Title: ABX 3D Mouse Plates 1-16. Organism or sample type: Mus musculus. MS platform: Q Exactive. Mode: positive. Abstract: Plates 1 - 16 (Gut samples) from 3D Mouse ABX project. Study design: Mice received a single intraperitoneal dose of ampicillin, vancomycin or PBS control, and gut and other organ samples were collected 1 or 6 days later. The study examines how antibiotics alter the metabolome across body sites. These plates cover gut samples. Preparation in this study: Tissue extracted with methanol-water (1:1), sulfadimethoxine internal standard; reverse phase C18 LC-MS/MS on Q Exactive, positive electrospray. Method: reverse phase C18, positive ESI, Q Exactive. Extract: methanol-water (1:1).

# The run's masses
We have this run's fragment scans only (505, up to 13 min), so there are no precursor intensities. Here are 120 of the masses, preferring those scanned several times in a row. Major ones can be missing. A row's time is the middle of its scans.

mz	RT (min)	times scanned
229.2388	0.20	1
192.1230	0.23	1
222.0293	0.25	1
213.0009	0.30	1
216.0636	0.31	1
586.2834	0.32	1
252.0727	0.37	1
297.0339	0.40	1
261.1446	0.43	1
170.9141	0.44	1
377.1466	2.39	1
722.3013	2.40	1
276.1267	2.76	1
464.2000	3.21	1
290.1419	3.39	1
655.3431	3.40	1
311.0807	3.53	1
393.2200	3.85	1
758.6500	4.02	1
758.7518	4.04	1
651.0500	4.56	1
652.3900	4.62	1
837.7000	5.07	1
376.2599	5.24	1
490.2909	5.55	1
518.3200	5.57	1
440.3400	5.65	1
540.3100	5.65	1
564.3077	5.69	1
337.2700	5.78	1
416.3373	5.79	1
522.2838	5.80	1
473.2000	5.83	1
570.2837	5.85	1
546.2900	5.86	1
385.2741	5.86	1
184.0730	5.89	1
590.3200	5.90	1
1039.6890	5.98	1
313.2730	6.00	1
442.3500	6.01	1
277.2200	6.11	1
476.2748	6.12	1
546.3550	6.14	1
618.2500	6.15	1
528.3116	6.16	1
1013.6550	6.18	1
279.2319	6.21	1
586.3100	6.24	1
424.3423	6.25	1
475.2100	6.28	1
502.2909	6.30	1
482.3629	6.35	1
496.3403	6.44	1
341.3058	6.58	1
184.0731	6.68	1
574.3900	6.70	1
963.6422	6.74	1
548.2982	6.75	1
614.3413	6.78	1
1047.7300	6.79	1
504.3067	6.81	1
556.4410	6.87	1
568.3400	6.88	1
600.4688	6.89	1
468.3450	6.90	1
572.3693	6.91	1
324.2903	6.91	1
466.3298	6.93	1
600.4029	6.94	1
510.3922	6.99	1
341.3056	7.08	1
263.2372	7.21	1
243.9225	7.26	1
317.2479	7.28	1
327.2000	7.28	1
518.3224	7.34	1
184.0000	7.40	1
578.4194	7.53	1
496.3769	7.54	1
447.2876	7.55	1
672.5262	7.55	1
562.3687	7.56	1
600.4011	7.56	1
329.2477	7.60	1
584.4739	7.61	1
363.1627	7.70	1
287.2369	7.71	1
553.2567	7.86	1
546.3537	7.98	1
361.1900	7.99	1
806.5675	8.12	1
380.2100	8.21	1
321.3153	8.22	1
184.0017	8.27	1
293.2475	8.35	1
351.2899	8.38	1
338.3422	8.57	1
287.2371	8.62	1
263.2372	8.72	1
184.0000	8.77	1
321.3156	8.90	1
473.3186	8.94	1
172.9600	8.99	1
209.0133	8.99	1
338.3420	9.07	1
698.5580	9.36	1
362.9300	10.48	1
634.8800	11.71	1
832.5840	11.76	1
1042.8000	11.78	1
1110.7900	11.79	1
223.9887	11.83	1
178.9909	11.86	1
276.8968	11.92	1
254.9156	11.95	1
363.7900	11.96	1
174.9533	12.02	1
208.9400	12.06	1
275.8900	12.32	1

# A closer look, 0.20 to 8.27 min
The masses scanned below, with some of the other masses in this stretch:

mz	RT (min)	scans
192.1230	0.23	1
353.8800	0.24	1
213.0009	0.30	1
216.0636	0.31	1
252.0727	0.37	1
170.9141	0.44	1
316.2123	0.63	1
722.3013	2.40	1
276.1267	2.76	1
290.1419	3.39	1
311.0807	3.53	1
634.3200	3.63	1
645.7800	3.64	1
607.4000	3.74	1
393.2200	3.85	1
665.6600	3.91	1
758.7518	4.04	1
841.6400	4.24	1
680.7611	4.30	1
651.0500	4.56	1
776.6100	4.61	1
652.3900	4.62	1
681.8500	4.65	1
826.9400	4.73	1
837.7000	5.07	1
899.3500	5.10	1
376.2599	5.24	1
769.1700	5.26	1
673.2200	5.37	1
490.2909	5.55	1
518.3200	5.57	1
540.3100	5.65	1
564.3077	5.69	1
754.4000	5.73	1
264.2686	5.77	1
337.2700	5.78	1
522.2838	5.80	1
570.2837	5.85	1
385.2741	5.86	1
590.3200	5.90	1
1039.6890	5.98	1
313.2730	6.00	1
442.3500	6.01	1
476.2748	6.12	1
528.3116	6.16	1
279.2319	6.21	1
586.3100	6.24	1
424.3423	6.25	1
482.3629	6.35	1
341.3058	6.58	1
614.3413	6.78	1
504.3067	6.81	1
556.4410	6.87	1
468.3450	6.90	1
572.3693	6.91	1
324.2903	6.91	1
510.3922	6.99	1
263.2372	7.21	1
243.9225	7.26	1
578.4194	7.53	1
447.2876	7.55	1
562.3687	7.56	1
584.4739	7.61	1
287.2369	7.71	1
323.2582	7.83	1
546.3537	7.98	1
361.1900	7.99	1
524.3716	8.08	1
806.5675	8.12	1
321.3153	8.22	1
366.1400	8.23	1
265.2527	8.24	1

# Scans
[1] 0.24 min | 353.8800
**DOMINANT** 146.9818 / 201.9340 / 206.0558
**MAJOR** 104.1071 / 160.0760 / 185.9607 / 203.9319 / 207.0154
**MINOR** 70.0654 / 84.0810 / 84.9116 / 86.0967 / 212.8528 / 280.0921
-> Fragments with one fitting formula: 104.1071 C5H14NO+, 86.0967 C5H12N+, 84.0810 C5H10N+, 70.0654 C4H8N+.

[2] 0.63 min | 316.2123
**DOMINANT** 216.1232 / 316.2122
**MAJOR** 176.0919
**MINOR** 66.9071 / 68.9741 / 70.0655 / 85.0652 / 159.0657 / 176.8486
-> Tentatively COC(=O)CCC(=O)OCCN1C(C)(C)CC(O)CC1(C)C (C16H29NO5, [M+H]+). Estimated probability 0.63.
Assigned peaks: 316.2122 = C16H30NO5+ precursor; 216.1232 = C10H18NO4+; 176.0919 = C7H14NO4+; 159.0657 = C7H11O4+; 85.0652 = C5H9O+; 70.0655 = C4H8N+
Structure candidates for C16H29NO5 [M+H]+, most likely first: COC(=O)CCC(=O)OCCN1C(C)(C)CC(O)CC1(C)C 0.63; C=C(CC(=O)OC)OOCCN1C(C)(C)CC(O)CC1(C)C 0.06; COC(=O)CCC(=O)OCCN1C(C)(C)CCC(O)C1(C)C 0.03; not listed 0.28

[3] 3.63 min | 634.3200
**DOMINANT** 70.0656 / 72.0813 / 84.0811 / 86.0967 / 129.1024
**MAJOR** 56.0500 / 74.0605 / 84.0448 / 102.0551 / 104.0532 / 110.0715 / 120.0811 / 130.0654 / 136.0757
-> Ion formula probably C29H44N7O9+. The call may need more than this one scan. Estimated probability 0.62.
Assigned peaks: 136.0757 = C8H10NO+; 130.0654 = C9H8N+; 129.1024 = C6H13N2O+; 120.0811 = C8H10N+; 110.0715 = C5H8N3+; 102.0551 = C4H8NO2+; 86.0967 = C5H12N+; 84.0811 = C5H10N+; 84.0448 = C4H6NO+; 74.0605 = C3H8NO+; 72.0813 = C4H10N+; 70.0656 = C4H8N+; 56.0500 = C3H6N+

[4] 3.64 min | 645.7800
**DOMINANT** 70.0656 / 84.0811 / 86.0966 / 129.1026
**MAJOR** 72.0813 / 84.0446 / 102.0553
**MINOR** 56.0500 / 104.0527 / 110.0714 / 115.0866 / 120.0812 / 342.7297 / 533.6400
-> Fragments with one fitting formula: 129.1026 C6H13N2O+, 120.0812 C8H10N+, 115.0866 C5H11N2O+, 110.0714 C5H8N3+, 102.0553 C4H8NO2+, 86.0966 C5H12N+, 84.0811 C5H10N+, 84.0446 C4H6NO+, 72.0813 C4H10N+, 70.0656 C4H8N+, 56.0500 C3H6N+.

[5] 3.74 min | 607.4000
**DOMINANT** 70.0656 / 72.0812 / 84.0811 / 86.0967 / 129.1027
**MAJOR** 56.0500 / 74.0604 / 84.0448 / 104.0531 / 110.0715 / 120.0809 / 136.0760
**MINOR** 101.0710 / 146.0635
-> Fragments with one fitting formula: 136.0760 C8H10NO+, 129.1027 C6H13N2O+, 120.0809 C8H10N+, 110.0715 C5H8N3+, 101.0710 C4H9N2O+, 86.0967 C5H12N+, 84.0811 C5H10N+, 84.0448 C4H6NO+, 74.0604 C3H8NO+, 72.0812 C4H10N+, 70.0656 C4H8N+, 56.0500 C3H6N+.

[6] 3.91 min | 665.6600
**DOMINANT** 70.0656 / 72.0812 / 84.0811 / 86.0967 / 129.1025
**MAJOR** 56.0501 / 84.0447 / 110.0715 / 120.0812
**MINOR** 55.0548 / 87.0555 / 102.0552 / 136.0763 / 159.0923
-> Fragments with one fitting formula: 159.0923 C10H11N2+, 136.0763 C8H10NO+, 129.1025 C6H13N2O+, 120.0812 C8H10N+, 110.0715 C5H8N3+, 102.0552 C4H8NO2+, 87.0555 C3H7N2O+, 86.0967 C5H12N+, 84.0811 C5H10N+, 84.0447 C4H6NO+, 72.0812 C4H10N+, 70.0656 C4H8N+, 56.0501 C3H6N+, 55.0548 C4H7+.

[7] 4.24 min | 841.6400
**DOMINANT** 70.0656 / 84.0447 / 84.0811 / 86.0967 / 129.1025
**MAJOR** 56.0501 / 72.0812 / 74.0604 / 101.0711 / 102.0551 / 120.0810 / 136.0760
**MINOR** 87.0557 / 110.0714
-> Fragments with one fitting formula: 136.0760 C8H10NO+, 129.1025 C6H13N2O+, 120.0810 C8H10N+, 110.0714 C5H8N3+, 102.0551 C4H8NO2+, 101.0711 C4H9N2O+, 87.0557 C3H7N2O+, 86.0967 C5H12N+, 84.0811 C5H10N+, 84.0447 C4H6NO+, 74.0604 C3H8NO+, 72.0812 C4H10N+, 70.0656 C4H8N+, 56.0501 C3H6N+.

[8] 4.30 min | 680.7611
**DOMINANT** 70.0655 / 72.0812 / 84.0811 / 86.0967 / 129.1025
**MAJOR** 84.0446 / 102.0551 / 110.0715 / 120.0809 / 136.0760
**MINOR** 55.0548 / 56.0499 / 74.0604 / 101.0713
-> Fragments with one fitting formula: 136.0760 C8H10NO+, 129.1025 C6H13N2O+, 120.0809 C8H10N+, 110.0715 C5H8N3+, 102.0551 C4H8NO2+, 101.0713 C4H9N2O+, 86.0967 C5H12N+, 84.0811 C5H10N+, 84.0446 C4H6NO+, 74.0604 C3H8NO+, 72.0812 C4H10N+, 70.0655 C4H8N+, 56.0499 C3H6N+, 55.0548 C4H7+.

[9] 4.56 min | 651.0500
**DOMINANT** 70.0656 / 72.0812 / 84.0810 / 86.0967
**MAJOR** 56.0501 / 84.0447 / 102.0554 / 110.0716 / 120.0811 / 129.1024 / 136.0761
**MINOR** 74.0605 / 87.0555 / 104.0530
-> Fragments with one fitting formula: 136.0761 C8H10NO+, 129.1024 C6H13N2O+, 120.0811 C8H10N+, 110.0716 C5H8N3+, 102.0554 C4H8NO2+, 87.0555 C3H7N2O+, 86.0967 C5H12N+, 84.0810 C5H10N+, 84.0447 C4H6NO+, 74.0605 C3H8NO+, 72.0812 C4H10N+, 70.0656 C4H8N+, 56.0501 C3H6N+.

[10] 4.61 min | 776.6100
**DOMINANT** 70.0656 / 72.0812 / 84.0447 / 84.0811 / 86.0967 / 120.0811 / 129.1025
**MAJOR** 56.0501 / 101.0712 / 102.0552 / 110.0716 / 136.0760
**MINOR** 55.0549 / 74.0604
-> Fragments with one fitting formula: 136.0760 C8H10NO+, 129.1025 C6H13N2O+, 120.0811 C8H10N+, 110.0716 C5H8N3+, 102.0552 C4H8NO2+, 101.0712 C4H9N2O+, 86.0967 C5H12N+, 84.0811 C5H10N+, 84.0447 C4H6NO+, 74.0604 C3H8NO+, 72.0812 C4H10N+, 70.0656 C4H8N+, 56.0501 C3H6N+, 55.0549 C4H7+.

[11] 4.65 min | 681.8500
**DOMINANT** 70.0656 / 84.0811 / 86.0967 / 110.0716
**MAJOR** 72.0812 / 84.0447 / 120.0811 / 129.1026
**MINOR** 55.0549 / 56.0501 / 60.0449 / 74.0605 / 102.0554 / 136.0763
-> Fragments with one fitting formula: 136.0763 C8H10NO+, 129.1026 C6H13N2O+, 120.0811 C8H10N+, 110.0716 C5H8N3+, 102.0554 C4H8NO2+, 86.0967 C5H12N+, 84.0811 C5H10N+, 84.0447 C4H6NO+, 74.0605 C3H8NO+, 72.0812 C4H10N+, 70.0656 C4H8N+, 60.0449 C2H6NO+, 56.0501 C3H6N+, 55.0549 C4H7+.

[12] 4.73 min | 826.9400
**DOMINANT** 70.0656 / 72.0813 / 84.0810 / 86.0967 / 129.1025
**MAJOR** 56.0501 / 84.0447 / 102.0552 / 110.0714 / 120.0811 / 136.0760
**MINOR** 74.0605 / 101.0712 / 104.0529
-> Fragments with one fitting formula: 136.0760 C8H10NO+, 129.1025 C6H13N2O+, 120.0811 C8H10N+, 110.0714 C5H8N3+, 102.0552 C4H8NO2+, 101.0712 C4H9N2O+, 86.0967 C5H12N+, 84.0810 C5H10N+, 84.0447 C4H6NO+, 74.0605 C3H8NO+, 72.0813 C4H10N+, 70.0656 C4H8N+, 56.0501 C3H6N+.

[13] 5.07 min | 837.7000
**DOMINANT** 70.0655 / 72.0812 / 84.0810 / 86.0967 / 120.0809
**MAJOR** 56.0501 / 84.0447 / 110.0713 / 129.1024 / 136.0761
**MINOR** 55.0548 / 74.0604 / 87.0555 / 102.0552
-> Fragments with one fitting formula: 136.0761 C8H10NO+, 129.1024 C6H13N2O+, 120.0809 C8H10N+, 110.0713 C5H8N3+, 102.0552 C4H8NO2+, 87.0555 C3H7N2O+, 86.0967 C5H12N+, 84.0810 C5H10N+, 84.0447 C4H6NO+, 74.0604 C3H8NO+, 72.0812 C4H10N+, 70.0655 C4H8N+, 56.0501 C3H6N+, 55.0548 C4H7+.

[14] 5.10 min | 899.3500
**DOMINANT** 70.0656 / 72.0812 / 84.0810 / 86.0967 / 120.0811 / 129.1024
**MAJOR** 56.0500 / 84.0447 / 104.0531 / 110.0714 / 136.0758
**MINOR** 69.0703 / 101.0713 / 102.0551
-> Fragments with one fitting formula: 136.0758 C8H10NO+, 129.1024 C6H13N2O+, 120.0811 C8H10N+, 110.0714 C5H8N3+, 102.0551 C4H8NO2+, 101.0713 C4H9N2O+, 86.0967 C5H12N+, 84.0810 C5H10N+, 84.0447 C4H6NO+, 72.0812 C4H10N+, 70.0656 C4H8N+, 69.0703 C5H9+, 56.0500 C3H6N+.

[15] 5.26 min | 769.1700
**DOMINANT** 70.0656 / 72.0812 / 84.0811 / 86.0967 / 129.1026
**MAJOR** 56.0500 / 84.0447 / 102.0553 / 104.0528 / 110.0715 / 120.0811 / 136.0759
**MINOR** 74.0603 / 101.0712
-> Fragments with one fitting formula: 136.0759 C8H10NO+, 129.1026 C6H13N2O+, 120.0811 C8H10N+, 110.0715 C5H8N3+, 102.0553 C4H8NO2+, 101.0712 C4H9N2O+, 86.0967 C5H12N+, 84.0811 C5H10N+, 84.0447 C4H6NO+, 74.0603 C3H8NO+, 72.0812 C4H10N+, 70.0656 C4H8N+, 56.0500 C3H6N+.

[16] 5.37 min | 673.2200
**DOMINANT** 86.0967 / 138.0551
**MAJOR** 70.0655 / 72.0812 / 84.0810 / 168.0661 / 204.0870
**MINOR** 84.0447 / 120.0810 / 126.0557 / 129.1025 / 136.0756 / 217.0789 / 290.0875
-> Candidate ion formulas, none certain: C27H37N4O16+ 0.29. Fragments with one fitting formula: 168.0661 C8H10NO3+, 138.0551 C7H8NO2+, 129.1025 C6H13N2O+, 126.0557 C6H8NO2+, 120.0810 C8H10N+, 86.0967 C5H12N+, 84.0810 C5H10N+, 84.0447 C4H6NO+, 72.0812 C4H10N+, 70.0655 C4H8N+.

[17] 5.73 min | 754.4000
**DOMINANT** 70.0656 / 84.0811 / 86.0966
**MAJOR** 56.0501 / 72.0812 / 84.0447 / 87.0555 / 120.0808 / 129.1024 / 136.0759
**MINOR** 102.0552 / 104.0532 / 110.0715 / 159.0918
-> Fragments with one fitting formula: 159.0918 C10H11N2+, 136.0759 C8H10NO+, 129.1024 C6H13N2O+, 120.0808 C8H10N+, 110.0715 C5H8N3+, 102.0552 C4H8NO2+, 87.0555 C3H7N2O+, 86.0966 C5H12N+, 84.0811 C5H10N+, 84.0447 C4H6NO+, 72.0812 C4H10N+, 70.0656 C4H8N+, 56.0501 C3H6N+.

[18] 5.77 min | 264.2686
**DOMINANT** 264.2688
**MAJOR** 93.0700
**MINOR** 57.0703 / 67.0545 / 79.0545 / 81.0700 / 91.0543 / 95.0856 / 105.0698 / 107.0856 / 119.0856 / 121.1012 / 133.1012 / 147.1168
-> Ion formula probably C18H34N+. May be an in-source fragment. Estimated probability 0.85.
Assigned peaks: 264.2688 = C18H34N+ precursor; 133.1012 = C10H13+; 121.1012 = C9H13+; 119.0856 = C9H11+; 107.0856 = C8H11+; 105.0698 = C8H9+; 95.0856 = C7H11+; 93.0700 = C7H9+; 91.0543 = C7H7+; 81.0700 = C6H9+; 79.0545 = C6H7+; 67.0545 = C5H7+; 57.0703 = C4H9+

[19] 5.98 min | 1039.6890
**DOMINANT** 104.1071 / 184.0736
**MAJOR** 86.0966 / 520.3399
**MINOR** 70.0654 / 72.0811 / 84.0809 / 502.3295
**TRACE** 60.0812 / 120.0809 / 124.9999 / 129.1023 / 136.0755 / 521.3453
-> Fragments with one fitting formula: 104.1071 C5H14NO+, 86.0966 C5H12N+, 84.0809 C5H10N+, 72.0811 C4H10N+, 70.0654 C4H8N+.

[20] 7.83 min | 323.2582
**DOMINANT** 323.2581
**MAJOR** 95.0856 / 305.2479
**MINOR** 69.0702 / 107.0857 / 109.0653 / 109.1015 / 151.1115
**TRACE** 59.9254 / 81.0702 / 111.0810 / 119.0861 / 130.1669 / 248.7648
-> Ion formula C20H35O3+; adduct and structure open. Estimated probability 1.00.
Assigned peaks: 323.2581 = C20H35O3+ precursor; 305.2479 = C20H33O2+; 151.1115 = C10H15O+; 119.0861 = C9H11+; 111.0810 = C7H11O+; 109.1015 = C8H13+; 109.0653 = C7H9O+; 107.0857 = C8H11+; 95.0856 = C7H11+; 81.0702 = C6H9+; 69.0702 = C5H9+

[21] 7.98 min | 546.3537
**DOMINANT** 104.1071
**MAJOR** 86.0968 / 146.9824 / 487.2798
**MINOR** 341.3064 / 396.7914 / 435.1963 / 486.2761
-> Lipid LPC 18:0 (C26H54NO7P, [M+Na]+), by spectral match.
Assigned peaks: 487.2798 = C23H45NaO7P+; 341.3064 = C21H41O3+; 146.9824 = C2H5NaO4P+; 104.1071 = C5H14NO+; 86.0968 = C5H12N+

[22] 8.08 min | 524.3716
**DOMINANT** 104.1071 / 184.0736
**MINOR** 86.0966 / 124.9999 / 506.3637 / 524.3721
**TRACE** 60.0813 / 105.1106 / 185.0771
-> Fragments are those of a lysophosphatidylcholine. Mass fits LPC 18:0, C26H54NO7P, as [M+H]+.
Assigned peaks: 524.3721 = C26H55NO7P+ precursor; 184.0736 = C5H15NO4P+; 124.9999 = C2H6O4P+; 104.1071 = C5H14NO+; 86.0966 = C5H12N+

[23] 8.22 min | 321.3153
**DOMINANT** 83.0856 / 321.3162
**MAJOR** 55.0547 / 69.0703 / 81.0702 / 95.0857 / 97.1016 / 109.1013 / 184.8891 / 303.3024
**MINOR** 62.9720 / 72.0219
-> Ion formula C22H41O+; adduct and structure open. Another ion of the same compound would help confirm this. Estimated probability 0.92.
Assigned peaks: 321.3162 = C22H41O+ precursor; 109.1013 = C8H13+; 97.1016 = C7H13+; 95.0857 = C7H11+; 83.0856 = C6H11+; 81.0702 = C6H9+; 69.0703 = C5H9+; 55.0547 = C4H7+

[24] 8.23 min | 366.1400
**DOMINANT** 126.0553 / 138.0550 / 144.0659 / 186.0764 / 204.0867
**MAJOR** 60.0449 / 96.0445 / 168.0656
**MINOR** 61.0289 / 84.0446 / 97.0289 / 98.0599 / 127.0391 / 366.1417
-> Ion formula C14H24NO10+; adduct and structure open. Estimated probability 1.00.
Assigned peaks: 366.1417 = C14H24NO10+ precursor; 204.0867 = C8H14NO5+; 186.0764 = C8H12NO4+; 168.0656 = C8H10NO3+; 144.0659 = C6H10NO3+; 138.0550 = C7H8NO2+; 127.0391 = C6H7O3+; 126.0553 = C6H8NO2+; 98.0599 = C5H8NO+; 97.0289 = C5H5O2+; 96.0445 = C5H6NO+; 84.0446 = C4H6NO+; 61.0289 = C2H5O2+; 60.0449 = C2H6NO+

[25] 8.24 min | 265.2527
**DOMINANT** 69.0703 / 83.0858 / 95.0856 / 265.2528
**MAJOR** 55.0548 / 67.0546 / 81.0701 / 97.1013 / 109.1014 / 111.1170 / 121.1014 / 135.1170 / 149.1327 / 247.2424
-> FA 18:1, C18H34O2, [M+H-H2O]+ (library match). Double-bond position and branching are not determined.
Assigned peaks: 265.2528 = C18H33O+ precursor; 247.2424 = C18H31+; 149.1327 = C11H17+; 135.1170 = C10H15+; 121.1014 = C9H13+; 111.1170 = C8H15+; 109.1014 = C8H13+; 97.1013 = C7H13+; 95.0856 = C7H11+; 83.0858 = C6H11+; 81.0701 = C6H9+; 69.0703 = C5H9+; 67.0546 = C5H7+; 55.0548 = C4H7+

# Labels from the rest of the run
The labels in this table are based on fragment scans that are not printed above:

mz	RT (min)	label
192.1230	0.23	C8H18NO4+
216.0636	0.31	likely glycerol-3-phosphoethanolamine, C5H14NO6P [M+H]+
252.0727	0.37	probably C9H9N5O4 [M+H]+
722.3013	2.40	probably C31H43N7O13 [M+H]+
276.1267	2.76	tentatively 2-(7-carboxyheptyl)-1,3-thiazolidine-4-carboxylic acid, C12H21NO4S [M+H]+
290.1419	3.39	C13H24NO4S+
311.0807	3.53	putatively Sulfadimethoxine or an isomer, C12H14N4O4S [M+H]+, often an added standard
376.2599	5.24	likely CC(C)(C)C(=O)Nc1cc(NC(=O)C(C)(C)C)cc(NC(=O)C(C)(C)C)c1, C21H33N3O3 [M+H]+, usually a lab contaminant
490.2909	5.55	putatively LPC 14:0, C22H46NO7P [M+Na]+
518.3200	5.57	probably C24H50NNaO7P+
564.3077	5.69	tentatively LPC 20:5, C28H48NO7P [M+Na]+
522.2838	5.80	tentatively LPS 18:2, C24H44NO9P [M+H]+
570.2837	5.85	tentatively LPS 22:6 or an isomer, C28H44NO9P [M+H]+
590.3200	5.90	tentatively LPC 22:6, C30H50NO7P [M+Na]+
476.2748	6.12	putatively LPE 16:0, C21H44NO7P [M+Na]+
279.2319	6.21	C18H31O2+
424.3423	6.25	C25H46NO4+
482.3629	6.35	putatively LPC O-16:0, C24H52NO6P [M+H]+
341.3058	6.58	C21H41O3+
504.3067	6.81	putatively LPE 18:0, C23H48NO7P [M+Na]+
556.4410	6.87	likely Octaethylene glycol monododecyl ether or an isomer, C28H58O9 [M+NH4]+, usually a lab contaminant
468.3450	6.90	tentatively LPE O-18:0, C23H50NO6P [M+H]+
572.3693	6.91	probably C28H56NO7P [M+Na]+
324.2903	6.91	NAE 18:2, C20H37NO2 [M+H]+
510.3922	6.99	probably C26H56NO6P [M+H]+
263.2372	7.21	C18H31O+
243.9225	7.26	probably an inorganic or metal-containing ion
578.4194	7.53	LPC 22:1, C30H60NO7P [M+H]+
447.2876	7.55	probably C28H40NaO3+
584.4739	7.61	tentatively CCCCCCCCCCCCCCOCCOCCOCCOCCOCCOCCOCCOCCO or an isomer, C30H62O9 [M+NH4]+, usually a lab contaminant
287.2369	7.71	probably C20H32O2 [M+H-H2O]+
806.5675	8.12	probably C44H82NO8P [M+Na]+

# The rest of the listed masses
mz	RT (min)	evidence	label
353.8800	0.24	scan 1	no label
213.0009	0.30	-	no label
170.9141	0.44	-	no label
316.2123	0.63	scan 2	tentatively COC(=O)CCC(=O)OCCN1C(C)(C)CC(O)CC1(C)C, C16H29NO5 [M+H]+, usually a lab contaminant
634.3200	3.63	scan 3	tentatively C29H44N7O9+
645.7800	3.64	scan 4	no label
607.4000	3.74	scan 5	no label
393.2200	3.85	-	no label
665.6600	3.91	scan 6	no label
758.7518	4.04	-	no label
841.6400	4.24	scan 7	no label
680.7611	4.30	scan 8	no label
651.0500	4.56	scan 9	no label
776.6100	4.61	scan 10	no label
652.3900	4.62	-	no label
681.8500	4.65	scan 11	no label
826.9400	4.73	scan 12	no label
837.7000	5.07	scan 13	no label
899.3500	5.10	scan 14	no label
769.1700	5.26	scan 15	no label
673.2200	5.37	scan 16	no label
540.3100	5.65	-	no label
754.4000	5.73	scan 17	no label
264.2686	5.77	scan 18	tentatively C18H34N+
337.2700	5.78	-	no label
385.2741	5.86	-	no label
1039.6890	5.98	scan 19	no label
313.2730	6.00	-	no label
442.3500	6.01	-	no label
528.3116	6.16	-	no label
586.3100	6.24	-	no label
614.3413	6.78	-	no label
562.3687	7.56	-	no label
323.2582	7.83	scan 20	C20H35O3+
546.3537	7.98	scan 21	putatively LPC 18:0, C26H54NO7P [M+Na]+
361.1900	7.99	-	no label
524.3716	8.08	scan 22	LPC 18:0, C26H54NO7P [M+H]+
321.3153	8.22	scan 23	probably C22H41O+
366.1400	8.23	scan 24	C14H24NO10+
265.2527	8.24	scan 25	putatively FA 18:1, C18H34O2 [M+H-H2O]+